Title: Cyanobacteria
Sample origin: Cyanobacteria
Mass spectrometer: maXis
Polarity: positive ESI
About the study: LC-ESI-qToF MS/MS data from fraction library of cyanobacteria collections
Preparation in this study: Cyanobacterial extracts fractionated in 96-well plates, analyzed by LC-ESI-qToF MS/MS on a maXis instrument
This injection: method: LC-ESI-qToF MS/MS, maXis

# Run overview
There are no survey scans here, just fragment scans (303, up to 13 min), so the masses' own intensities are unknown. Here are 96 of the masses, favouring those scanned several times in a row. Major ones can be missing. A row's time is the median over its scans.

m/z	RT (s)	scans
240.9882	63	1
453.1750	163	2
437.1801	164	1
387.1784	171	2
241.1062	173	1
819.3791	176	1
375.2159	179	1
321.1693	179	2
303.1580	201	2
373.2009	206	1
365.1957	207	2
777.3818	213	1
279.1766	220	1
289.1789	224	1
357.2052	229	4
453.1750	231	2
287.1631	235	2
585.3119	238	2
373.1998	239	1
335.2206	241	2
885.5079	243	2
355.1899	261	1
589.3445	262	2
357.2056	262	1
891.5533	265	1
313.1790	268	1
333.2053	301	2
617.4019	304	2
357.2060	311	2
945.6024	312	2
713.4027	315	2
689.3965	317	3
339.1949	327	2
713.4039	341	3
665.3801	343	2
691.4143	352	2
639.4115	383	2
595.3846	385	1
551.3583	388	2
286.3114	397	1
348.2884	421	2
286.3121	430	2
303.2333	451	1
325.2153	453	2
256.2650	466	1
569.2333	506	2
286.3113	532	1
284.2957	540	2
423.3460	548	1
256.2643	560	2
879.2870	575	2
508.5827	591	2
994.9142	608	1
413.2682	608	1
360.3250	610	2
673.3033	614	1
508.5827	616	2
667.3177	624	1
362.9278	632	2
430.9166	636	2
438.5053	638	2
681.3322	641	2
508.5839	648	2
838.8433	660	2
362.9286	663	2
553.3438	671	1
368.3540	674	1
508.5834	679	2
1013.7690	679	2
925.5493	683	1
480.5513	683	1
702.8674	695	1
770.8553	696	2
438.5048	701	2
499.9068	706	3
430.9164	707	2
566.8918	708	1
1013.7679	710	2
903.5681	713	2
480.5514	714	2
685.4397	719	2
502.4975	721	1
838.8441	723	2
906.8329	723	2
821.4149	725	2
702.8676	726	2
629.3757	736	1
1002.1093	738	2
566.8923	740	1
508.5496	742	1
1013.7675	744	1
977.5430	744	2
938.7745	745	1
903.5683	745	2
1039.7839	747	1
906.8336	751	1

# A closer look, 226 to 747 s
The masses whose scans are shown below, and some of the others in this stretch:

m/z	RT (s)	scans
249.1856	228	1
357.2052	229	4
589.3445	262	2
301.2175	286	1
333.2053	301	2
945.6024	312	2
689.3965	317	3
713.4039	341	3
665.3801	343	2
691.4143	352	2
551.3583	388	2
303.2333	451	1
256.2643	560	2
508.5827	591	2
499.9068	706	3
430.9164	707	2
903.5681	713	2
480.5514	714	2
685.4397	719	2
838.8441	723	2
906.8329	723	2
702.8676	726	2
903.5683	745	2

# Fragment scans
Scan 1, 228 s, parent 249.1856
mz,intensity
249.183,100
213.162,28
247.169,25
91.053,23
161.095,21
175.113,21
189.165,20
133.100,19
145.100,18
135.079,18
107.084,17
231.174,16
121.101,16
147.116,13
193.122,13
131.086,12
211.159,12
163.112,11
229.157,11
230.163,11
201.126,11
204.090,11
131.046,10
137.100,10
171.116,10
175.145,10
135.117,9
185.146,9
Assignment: Composition C16H25O2+; not identified further. (p = 1.00).
Annotated peaks:
  249.183 C16H25O2+ precursor
  231.174 C16H23O+
  213.162 C16H21+
  201.126 C14H17O+
  193.122 C12H17O2+
  189.165 C14H21+
  175.113 C12H15O+
  171.116 C13H15+
  163.112 C11H15O+
  161.095 C11H13O+
  147.116 C11H15+
  145.100 C11H13+
  135.117 C10H15+
  135.079 C9H11O+
  133.100 C10H13+
  131.086 C10H11+
  121.101 C9H13+
  107.084 C8H11+
  91.053 C7H7+

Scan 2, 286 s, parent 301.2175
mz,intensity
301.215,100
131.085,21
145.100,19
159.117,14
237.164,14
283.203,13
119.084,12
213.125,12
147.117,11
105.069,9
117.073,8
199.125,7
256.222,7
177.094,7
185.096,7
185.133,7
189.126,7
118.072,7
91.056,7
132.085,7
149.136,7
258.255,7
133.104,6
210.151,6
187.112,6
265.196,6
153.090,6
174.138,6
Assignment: Composition C20H29O2+; not identified further. (p = 0.94).
Annotated peaks:
  301.215 C20H29O2+ precursor
  283.203 C20H27O+
  265.196 C20H25+
  237.164 C18H21+
  189.126 C13H17O+
  187.112 C13H15O+
  185.133 C14H17+
  185.096 C13H13O+
  159.117 C12H15+
  153.090 C9H13O2+
  147.117 C11H15+
  145.100 C11H13+
  131.085 C10H11+
  119.084 C9H11+
  105.069 C8H9+

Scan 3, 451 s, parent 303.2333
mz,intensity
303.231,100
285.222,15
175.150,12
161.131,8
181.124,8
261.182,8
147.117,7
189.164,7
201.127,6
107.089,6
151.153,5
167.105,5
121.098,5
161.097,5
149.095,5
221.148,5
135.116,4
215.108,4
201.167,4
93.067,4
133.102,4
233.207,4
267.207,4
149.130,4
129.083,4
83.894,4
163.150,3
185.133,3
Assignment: Composition C20H31O2+; not identified further. (p = 0.96).
Annotated peaks:
  303.231 C20H31O2+ precursor
  285.222 C20H29O+
  261.182 C17H25O2+
  201.127 C14H17O+
  189.164 C14H21+
  185.133 C14H17+
  181.124 C11H17O2+
  175.150 C13H19+
  167.105 C10H15O2+
  161.131 C12H17+
  161.097 C11H13O+
  149.095 C10H13O+
  147.117 C11H15+
  135.116 C10H15+
  133.102 C10H13+

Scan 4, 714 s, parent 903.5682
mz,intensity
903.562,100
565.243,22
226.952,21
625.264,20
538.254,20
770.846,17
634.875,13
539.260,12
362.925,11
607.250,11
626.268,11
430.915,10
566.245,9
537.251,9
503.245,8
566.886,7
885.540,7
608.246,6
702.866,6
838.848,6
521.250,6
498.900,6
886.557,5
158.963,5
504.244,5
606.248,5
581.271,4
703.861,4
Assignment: Tentative composition C55H75N4O7+. (p = 0.61).
Annotated peaks:
  903.562 C55H75N4O7+ precursor
  625.264 C35H37N4O7+
  606.248 C37H36NO7+
  565.243 C33H33N4O5+
  537.251 C32H33N4O4+
  504.244 C29H34N3O5+
Ranked candidates for C55H74N4O7 [M+H]+:
  C=Cc1c(C)c2cc3nc(c4c5nc(cc6[nH]c(cc1[nH]2)c(C)c6CC)C(C)=C5C(=O)OC4(O)C(=O)OC)C(CCC(=O)OCC=C(C)CCCC(C)CCCC(C)CCCC(C)C)C3C: 17%
  CCC1=C(C)C2=NC1=CC1=C(C)C3=C(O)C(O)(C(=O)OC)C(=C4NC(=CC5=NC(=C2)C(C(C)=O)=C5C)C(C)C4CCC(=O)OCC=C(C)CCCC(C)CCCC(C)CCCC(C)C)C3=N1: 6%
  other: 77%

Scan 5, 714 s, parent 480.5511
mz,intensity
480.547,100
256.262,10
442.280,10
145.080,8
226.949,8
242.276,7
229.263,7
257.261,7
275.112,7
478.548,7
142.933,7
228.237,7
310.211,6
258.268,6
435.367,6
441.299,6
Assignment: Tentative composition C33H70N+. A better scan would help confirm this.

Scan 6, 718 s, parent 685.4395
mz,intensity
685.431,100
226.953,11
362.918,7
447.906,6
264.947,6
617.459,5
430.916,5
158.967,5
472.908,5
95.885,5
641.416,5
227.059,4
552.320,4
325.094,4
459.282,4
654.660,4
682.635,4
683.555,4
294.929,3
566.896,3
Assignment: Composition C42H63NaO4P+; not identified further. Another ion of the same compound would help confirm this.

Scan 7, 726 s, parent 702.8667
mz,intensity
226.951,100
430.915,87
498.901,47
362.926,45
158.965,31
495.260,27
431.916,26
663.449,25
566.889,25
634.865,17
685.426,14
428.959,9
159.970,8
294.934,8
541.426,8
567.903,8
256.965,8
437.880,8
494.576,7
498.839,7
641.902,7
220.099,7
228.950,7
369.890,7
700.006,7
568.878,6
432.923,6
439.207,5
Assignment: Reads as salt cluster ion. (p = 0.91)

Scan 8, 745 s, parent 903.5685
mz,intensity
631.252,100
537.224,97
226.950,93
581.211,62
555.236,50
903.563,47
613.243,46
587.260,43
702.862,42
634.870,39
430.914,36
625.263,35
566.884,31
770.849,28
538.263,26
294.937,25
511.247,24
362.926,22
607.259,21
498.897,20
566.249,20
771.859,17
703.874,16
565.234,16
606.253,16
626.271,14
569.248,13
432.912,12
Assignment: Ion C55H75N4O7+, likely [M+H]+ of C55H74N4O7; structure open. (p = 0.77). Likely class: Tetrapyrroles and derivatives. A better scan would help confirm this.
Annotated peaks:
  903.563 C55H75N4O7+ precursor
  625.263 C35H37N4O7+
  607.259 C35H35N4O6+
  569.248 C35H37O7+
  566.249 C35H36NO6+
  565.234 C34H33N2O6+
  555.236 C34H35O7+
  537.224 C34H33O6+
Ranked candidates for C55H74N4O7 [M+H]+:
  C=Cc1c(C)c2cc3nc(c4c5nc(cc6[nH]c(cc1[nH]2)c(C)c6CC)C(C)=C5C(=O)OC4(O)C(=O)OC)C(CCC(=O)OCC=C(C)CCCC(C)CCCC(C)CCCC(C)C)C3C: 9%
  CCC1=C(C)C2=NC1=CC1=C(C)C3=C(O)C(O)(C(=O)OC)C(=C4NC(=CC5=NC(=C2)C(C(C)=O)=C5C)C(C)C4CCC(=O)OCC=C(C)CCCC(C)CCCC(C)CCCC(C)C)C3=N1: 3%
  other: 88%

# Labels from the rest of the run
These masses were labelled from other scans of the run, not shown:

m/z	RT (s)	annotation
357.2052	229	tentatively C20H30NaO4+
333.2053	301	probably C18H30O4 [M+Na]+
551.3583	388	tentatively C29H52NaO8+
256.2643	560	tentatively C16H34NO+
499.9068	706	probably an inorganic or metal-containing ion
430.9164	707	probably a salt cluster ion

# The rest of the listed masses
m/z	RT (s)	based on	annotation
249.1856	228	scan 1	C16H25O2+
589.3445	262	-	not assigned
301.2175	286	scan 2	C20H29O2+
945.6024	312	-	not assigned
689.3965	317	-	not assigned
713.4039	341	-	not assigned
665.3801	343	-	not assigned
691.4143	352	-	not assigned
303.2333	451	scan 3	C20H31O2+
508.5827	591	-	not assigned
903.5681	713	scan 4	tentatively C55H75N4O7+
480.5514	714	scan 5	tentatively C33H70N+
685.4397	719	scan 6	probably C42H63NaO4P+
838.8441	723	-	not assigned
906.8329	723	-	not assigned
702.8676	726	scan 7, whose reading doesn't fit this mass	not assigned
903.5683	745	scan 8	probably C55H74N4O7 [M+H]+